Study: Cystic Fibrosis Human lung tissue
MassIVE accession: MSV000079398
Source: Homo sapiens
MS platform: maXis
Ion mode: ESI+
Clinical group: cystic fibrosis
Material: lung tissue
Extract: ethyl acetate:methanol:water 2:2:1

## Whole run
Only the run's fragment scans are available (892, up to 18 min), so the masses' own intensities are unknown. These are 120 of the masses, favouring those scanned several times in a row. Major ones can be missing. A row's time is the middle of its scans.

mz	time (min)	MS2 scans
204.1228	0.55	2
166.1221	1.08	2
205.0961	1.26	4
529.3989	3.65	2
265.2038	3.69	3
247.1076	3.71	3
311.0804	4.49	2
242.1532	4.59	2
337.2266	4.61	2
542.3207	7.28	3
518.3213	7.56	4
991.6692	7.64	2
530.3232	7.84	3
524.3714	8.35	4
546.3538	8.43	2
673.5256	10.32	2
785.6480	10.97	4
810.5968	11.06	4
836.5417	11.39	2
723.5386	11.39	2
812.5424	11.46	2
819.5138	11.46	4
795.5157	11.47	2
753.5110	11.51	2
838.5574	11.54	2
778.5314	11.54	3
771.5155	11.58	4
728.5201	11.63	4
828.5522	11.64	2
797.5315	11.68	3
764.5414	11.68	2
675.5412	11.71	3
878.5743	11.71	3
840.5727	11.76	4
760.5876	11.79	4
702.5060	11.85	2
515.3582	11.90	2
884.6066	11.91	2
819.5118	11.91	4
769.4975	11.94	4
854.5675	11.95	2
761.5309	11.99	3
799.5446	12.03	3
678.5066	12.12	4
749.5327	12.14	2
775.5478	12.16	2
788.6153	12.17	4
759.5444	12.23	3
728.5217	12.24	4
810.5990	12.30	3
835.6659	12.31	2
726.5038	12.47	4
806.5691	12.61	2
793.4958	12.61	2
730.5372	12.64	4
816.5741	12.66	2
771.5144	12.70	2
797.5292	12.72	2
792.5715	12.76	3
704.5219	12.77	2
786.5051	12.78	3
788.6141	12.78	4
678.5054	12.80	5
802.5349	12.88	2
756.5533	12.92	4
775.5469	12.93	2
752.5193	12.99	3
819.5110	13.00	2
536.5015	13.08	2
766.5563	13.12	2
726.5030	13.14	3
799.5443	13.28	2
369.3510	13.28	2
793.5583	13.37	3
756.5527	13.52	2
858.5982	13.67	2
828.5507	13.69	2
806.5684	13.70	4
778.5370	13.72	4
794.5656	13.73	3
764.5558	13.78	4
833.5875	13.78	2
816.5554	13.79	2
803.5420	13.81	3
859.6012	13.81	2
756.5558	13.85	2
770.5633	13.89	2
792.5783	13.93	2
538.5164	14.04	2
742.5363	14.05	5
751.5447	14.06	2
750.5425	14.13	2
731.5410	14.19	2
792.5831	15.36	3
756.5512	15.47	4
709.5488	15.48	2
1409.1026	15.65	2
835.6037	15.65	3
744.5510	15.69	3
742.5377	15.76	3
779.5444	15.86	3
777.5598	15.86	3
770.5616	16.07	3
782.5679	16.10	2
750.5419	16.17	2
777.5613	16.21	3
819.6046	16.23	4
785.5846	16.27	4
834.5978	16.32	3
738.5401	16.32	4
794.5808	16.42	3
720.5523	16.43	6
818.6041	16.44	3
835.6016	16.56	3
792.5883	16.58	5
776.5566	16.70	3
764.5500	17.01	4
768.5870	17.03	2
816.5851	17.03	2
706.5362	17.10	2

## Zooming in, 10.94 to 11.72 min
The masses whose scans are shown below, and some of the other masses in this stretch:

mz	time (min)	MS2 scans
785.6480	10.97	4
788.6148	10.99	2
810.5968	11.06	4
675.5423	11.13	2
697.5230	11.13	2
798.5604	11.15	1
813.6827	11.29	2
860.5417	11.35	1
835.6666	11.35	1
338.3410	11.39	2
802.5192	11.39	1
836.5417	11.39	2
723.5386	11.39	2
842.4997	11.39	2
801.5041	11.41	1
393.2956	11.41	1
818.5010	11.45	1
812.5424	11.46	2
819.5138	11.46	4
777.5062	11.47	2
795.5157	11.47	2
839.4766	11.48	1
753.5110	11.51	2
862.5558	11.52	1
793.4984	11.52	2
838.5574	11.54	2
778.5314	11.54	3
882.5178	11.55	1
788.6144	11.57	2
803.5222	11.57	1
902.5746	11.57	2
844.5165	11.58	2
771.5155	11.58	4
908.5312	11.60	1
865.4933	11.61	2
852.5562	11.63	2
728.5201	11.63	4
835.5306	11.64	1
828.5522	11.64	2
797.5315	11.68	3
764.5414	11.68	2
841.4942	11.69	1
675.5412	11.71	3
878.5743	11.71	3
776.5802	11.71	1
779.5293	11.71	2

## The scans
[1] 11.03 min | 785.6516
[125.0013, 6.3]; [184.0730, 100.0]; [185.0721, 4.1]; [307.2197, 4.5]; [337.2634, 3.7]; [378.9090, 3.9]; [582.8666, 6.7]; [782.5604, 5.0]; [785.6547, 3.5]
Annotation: SM 40:2;O2, C45H89N2O6P, [M+H]+; sphingomyelin by its class-specific fragments.

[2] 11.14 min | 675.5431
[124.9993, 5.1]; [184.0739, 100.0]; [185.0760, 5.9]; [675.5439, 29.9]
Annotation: C37H76N2O6P+; most likely C37H75N2O6P as [M+H]+. No structure assigned. Confidence 0.98. Likely class: Sphingolipids.

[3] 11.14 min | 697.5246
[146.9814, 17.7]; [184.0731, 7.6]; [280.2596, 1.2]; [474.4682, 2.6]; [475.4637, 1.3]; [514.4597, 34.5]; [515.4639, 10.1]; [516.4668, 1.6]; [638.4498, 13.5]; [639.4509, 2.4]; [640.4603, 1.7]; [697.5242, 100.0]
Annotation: Elutes with scan 2, and together they fit one molecule, C37H75N2O6P, as [M+H]+ there and [M+Na]+ here. That would make the ion C37H75N2NaO6P+.
Assigned peaks: 697.5242 precursor; 638.4498 C34H66NNaO6P+ loss of C3H9N; 474.4682 C32H60NO+

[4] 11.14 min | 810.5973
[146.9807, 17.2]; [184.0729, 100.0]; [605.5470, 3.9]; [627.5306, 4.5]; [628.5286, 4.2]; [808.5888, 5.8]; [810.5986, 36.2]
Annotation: C46H85NO8P+; most likely C46H84NO8P as [M+H]+. No structure assigned. Confidence 0.91. Likely class: Glycerophospholipids.
Assigned peaks: 810.5986 precursor; 628.5286 C40H70NO4+

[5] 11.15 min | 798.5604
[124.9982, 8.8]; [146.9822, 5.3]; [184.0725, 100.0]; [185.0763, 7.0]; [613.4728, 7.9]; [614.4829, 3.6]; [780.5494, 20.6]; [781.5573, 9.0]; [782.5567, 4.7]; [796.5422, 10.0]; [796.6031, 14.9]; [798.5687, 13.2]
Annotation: Likely the lipid PC 36:4;O (C44H80NO9P, [M+H]+). Confidence 0.79.
Assigned peaks: 798.5687 precursor; 780.5494 C44H79NO8P+ loss of H2O

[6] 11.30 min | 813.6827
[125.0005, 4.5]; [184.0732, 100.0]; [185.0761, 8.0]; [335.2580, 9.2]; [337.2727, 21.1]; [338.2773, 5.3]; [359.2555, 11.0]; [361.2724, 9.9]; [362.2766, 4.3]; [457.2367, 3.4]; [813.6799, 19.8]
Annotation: SM 42:2;O2, C47H93N2O6P, [M+H]+; sphingomyelin by its class-specific fragments.
Assigned peaks: 813.6799 precursor; 361.2724 C23H37O3+; 337.2727 C21H37O3+; 335.2580 C21H35O3+

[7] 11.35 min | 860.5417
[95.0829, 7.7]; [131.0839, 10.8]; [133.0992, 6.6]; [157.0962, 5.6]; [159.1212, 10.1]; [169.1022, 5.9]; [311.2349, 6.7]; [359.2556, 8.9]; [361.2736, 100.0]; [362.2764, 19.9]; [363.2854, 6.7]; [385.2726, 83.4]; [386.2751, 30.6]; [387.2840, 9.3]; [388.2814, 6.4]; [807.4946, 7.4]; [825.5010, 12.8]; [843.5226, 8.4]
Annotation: Ion formula probably C48H79NO10P+.
Assigned peaks: 843.5226 C48H76O10P+ loss of NH3; 825.5010 C48H74O9P+ loss of H2O + NH3; 807.4946 C48H72O8P+ loss of 2 H2O + NH3; 361.2736 C23H37O3+; 359.2556 C23H35O3+; 169.1022 C13H13+

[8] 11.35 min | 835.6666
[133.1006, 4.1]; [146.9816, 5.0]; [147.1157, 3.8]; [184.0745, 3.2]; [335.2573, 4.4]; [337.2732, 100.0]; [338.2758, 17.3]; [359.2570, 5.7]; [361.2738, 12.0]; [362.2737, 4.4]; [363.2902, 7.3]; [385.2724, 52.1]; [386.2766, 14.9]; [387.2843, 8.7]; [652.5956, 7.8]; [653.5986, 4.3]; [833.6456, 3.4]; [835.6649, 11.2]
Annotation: A weak lead: SM 42:2;O2, C47H93N2O6P, [M+Na]+. A better scan would help confirm this. Confidence 0.64.
Assigned peaks: 835.6649 precursor; 133.1006 C10H13+

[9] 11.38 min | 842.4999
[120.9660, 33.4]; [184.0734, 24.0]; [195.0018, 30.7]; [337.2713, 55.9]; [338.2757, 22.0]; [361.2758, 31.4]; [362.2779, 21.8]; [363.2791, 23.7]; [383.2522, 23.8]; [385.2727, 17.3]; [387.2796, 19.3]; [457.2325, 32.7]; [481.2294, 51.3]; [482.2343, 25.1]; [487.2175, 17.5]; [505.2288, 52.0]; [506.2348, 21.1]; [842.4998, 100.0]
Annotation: No formula scored well. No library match.

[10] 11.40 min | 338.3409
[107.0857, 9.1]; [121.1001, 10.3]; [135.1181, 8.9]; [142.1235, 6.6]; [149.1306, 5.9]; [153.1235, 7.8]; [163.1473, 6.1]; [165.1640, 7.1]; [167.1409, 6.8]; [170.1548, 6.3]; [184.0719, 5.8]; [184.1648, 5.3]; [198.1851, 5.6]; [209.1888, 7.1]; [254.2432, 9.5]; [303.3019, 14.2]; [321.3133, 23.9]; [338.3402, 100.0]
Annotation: A weak lead: FA 22:1 amide, C22H43NO, [M+H]+. Confidence 0.58.
Assigned peaks: 338.3402 precursor; 321.3133 C22H41O+ loss of NH3; 209.1888 C14H25O+; 198.1851 C12H24NO+; 170.1548 C10H20NO+; 165.1640 C12H21+; 163.1473 C12H19+; 142.1235 C8H16NO+; 121.1001 C9H13+; 107.0857 C8H11+

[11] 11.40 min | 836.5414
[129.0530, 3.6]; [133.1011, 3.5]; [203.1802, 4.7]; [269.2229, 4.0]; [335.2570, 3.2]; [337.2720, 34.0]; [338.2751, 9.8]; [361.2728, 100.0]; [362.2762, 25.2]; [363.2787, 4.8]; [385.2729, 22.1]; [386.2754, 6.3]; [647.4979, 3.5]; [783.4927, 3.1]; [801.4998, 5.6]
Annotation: Ion formula probably C46H79NO10P+.
Assigned peaks: 801.4998 C46H74O9P+ loss of H2O + NH3; 361.2728 C23H37O3+; 337.2720 C21H37O3+; 203.1802 C15H23+

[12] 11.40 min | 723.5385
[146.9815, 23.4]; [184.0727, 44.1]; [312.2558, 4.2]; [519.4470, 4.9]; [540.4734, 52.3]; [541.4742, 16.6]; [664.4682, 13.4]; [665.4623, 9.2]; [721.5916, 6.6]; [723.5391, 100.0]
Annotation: C39H77N2NaO6P+; most likely C39H77N2O6P as [M+Na]+. No structure assigned. Confidence 0.96. Likely class: Sphingolipids.
Assigned peaks: 723.5391 precursor; 665.4623 C35H67N2NaO6P+ loss of C4H10; 664.4682 C36H68NNaO6P+ loss of C3H9N

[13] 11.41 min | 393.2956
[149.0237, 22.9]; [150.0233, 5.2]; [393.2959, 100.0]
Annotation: C22H42NaO4+; most likely C22H42O4 as [M+Na]+. No structure assigned.

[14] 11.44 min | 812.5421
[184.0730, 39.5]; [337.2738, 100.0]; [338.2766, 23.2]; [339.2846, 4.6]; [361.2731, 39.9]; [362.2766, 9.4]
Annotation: C44H79NO10P+; most likely C44H78NO10P as [M+H]+. No structure assigned. Confidence 0.94. Likely class: Glycerophospholipids.
Assigned peaks: 361.2731 C23H37O3+; 337.2738 C21H37O3+

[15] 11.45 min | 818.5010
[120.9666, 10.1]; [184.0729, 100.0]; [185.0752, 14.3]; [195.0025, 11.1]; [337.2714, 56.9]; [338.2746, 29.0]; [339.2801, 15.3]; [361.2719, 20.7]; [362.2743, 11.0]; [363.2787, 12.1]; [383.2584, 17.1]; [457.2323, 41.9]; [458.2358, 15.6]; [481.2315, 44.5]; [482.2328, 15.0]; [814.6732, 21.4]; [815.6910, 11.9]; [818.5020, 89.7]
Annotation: No formula scored well. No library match.

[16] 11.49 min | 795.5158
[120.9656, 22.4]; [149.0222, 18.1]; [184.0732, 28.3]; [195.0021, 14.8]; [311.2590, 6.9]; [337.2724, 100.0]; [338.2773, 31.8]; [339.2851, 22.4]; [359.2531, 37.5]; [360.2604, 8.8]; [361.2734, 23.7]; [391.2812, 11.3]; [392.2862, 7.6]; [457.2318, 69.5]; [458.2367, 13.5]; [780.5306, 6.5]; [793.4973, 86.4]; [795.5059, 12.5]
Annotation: Ion formula probably C42H77NaO10P+.
Assigned peaks: 795.5059 precursor; 359.2531 C21H36NaO3+; 339.2851 C19H40NaO3+; 311.2590 C19H35O3+; 195.0021 C3H9NaO6P+; 149.0222 C8H5O3+

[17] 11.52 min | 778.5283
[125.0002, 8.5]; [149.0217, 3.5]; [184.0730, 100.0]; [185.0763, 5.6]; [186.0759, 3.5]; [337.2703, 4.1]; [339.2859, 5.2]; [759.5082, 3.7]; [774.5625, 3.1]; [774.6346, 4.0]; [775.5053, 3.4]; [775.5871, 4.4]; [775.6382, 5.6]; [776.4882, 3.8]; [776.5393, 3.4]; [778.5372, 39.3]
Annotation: Ion formula probably C42H78NNaO8P+. This ion alone may not settle the call. Confidence 0.54.
Assigned peaks: 778.5372 precursor; 339.2859 C19H40NaO3+; 337.2703 C19H38NaO3+

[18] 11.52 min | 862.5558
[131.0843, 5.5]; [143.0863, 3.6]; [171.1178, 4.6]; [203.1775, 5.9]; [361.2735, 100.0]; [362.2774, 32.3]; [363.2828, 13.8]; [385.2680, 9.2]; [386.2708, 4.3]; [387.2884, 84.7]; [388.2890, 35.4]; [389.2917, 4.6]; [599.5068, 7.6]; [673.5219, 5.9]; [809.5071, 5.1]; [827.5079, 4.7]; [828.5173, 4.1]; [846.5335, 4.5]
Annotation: C48H81NO10P+; most likely C48H77O10P as [M+NH4]+. No structure assigned. Confidence 0.91. Likely class: Glycerophospholipids.
Assigned peaks: 846.5335 C47H77NO10P+ loss of CH4; 828.5173 C47H75NO9P+; 809.5071 C48H74O8P+ loss of 2 H2O + NH3; 387.2884 C25H39O3+; 361.2735 C23H37O3+; 171.1178 C13H15+; 131.0843 C10H11+

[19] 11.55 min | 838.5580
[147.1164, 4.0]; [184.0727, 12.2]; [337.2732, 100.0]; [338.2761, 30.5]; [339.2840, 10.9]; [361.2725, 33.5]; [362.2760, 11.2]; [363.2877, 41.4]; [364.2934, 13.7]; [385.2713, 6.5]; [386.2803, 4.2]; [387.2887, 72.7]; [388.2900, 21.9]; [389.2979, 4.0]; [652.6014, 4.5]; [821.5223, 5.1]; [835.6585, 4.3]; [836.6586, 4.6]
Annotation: C46H81NO10P+; most likely C46H80NO10P as [M+H]+. No structure assigned. Confidence 0.88. Likely class: Glycerophospholipids.
Assigned peaks: 652.6014 C44H78NO2+; 387.2887 C25H39O3+; 386.2803 C21H41NO3P+; 363.2877 C23H39O3+; 361.2725 C23H37O3+; 337.2732 C21H37O3+

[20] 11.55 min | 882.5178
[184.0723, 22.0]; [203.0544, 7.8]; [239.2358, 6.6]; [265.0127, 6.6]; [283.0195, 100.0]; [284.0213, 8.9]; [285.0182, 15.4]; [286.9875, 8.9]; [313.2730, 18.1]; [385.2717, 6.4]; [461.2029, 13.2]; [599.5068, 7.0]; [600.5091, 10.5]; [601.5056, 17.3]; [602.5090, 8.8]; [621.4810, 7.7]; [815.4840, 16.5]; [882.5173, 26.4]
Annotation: Elutes with scan 19, and the two masses fit one molecule, C46H80NO10P, as [M+H]+ there and [M+2Na-H]+ here. Without that clue: Ion formula probably C48H78NNaO10P+. This ion alone may not settle the call. Confidence 0.63.
Assigned peaks: 882.5173 precursor; 313.2730 C19H37O3+; 239.2358 C16H31O+; 203.0544 C8H11O6+

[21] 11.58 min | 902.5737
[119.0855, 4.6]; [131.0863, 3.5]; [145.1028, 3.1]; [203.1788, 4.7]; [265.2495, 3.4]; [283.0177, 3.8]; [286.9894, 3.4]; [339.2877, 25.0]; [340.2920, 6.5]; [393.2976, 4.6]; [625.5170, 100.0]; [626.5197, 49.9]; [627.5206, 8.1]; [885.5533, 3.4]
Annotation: phosphatidylinositol; PI 38:5; C47H81O13P; [M+NH4]+.
Assigned peaks: 393.2976 C24H41O4+; 339.2877 C21H39O3+; 203.1788 C15H23+; 119.0855 C9H11+

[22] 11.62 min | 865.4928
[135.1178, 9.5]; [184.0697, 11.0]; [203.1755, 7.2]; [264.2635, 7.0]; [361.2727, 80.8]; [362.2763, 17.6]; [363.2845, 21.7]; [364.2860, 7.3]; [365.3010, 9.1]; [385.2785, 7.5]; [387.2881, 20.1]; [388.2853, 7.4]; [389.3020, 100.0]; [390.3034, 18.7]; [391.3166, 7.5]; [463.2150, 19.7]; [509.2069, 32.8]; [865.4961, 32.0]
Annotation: Ion formula probably C48H75NaO10P+.
Assigned peaks: 865.4961 precursor; 391.3166 C23H44NaO3+; 365.3010 C21H42NaO3+; 363.2845 C21H40NaO3+; 135.1178 C10H15+

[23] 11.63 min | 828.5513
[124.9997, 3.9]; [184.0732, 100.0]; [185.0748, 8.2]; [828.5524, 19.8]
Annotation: PC 40:9, C48H78NO8P, [M+H]+; phosphatidylcholine by its class-specific fragments.

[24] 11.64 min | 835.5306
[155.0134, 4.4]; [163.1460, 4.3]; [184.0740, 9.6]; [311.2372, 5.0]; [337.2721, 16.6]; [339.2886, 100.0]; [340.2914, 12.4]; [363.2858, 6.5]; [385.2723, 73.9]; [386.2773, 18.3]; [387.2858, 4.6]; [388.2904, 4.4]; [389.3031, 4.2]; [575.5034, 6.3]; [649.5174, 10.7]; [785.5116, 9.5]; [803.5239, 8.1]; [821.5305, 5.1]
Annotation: Ion formula probably C43H80O13P+. Confidence 0.68.
Assigned peaks: 785.5116 C39H78O13P+ loss of C4H2; 649.5174 C36H74O7P+; 575.5034 C37H67O4+; 389.3031 C25H41O3+; 339.2886 C21H39O3+; 337.2721 C21H37O3+; 311.2372 C22H31O+

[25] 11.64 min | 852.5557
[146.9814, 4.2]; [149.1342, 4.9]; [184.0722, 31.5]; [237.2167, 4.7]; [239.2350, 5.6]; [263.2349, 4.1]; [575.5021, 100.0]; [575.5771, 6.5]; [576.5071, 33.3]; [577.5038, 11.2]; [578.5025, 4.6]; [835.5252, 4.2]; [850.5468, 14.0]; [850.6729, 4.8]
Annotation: Ion formula probably C43H83NO13P+. Confidence 0.85.
Assigned peaks: 575.5771 C39H75O2+; 575.5021 C37H67O4+; 263.2349 C18H31O+; 239.2350 C16H31O+

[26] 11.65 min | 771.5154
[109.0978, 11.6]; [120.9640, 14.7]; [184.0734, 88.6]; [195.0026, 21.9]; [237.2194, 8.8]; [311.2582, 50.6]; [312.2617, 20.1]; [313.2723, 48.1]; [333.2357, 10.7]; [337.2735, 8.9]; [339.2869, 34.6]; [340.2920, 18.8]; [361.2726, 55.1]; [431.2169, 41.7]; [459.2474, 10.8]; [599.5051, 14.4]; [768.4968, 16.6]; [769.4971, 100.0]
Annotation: No formula scored well. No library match.

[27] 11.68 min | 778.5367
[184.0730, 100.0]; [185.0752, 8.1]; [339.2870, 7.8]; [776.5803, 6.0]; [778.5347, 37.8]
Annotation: Fragments are those of a phosphatidylcholine. Mass fits PC 36:6, C44H76NO8P, as [M+H]+. Only the total of carbons and double bonds is known.
Assigned peaks: 778.5347 precursor; 339.2870 C21H39O3+

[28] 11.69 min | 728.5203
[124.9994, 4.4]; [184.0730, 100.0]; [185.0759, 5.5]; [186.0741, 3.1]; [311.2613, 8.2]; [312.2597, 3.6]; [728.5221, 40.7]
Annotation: Level 3: PC 32:3 | C40H74NO8P | [M+H]+.

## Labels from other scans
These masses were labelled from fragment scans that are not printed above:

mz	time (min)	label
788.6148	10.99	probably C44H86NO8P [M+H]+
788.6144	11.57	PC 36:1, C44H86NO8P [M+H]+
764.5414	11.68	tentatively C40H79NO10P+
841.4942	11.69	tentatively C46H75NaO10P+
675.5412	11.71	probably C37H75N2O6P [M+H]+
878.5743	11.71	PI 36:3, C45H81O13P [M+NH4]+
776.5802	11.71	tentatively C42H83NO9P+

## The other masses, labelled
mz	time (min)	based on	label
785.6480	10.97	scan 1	SM 40:2;O2, C45H89N2O6P [M+H]+
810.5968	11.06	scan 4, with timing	probably C46H84NO8P [M+H]+, though it may just be [M+Na]+ of the molecule that gives 788.6148 (C44H86NO8P)
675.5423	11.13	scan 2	probably C37H75N2O6P [M+H]+
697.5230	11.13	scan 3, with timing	probably [M+Na]+ of the molecule that gives 675.5423 (C37H75N2O6P)
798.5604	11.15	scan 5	likely PC 36:4;O, C44H80NO9P [M+H]+
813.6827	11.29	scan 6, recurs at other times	SM 42:2;O2, C47H93N2O6P [M+H]+ (perhaps background, or a peak's tail)
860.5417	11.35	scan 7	tentatively C48H79NO10P+
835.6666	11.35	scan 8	tentatively SM 42:2;O2, C47H93N2O6P [M+Na]+
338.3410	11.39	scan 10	tentatively FA 22:1 amide, C22H43NO [M+H]+, usually a lab contaminant
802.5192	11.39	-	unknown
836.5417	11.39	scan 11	tentatively C46H79NO10P+
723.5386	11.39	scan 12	probably C39H77N2O6P [M+Na]+
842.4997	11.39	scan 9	unknown
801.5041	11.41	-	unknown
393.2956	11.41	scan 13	probably C22H42O4 [M+Na]+
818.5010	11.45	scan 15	unknown
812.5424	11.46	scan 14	probably C44H78NO10P [M+H]+
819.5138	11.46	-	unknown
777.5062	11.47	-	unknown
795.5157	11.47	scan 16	tentatively C42H77NaO10P+
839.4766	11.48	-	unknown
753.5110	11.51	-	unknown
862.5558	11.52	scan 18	probably C48H77O10P [M+NH4]+
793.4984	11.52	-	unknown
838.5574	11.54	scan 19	probably C46H80NO10P [M+H]+
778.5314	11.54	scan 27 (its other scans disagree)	PC 36:6, C44H76NO8P [M+H]+
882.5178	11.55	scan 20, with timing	tentatively C48H78NNaO10P+, though it may just be [M+2Na-H]+ of the molecule that gives 838.5574 (C46H80NO10P)
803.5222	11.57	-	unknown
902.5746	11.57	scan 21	PI 38:5, C47H81O13P [M+NH4]+
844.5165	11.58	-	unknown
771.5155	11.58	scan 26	unknown
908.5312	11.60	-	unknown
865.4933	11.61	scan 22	tentatively C48H75NaO10P+
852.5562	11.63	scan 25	tentatively C43H83NO13P+
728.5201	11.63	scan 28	PC 32:3, C40H74NO8P [M+H]+
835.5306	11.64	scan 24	tentatively C43H80O13P+
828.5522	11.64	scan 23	PC 40:9, C48H78NO8P [M+H]+
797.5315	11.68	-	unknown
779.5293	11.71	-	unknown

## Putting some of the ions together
- At 11.13 min, 2 masses probably come from one molecule, C37H75N2O6P: 675.5423 [M+H]+ and 697.5230 [M+Na]+.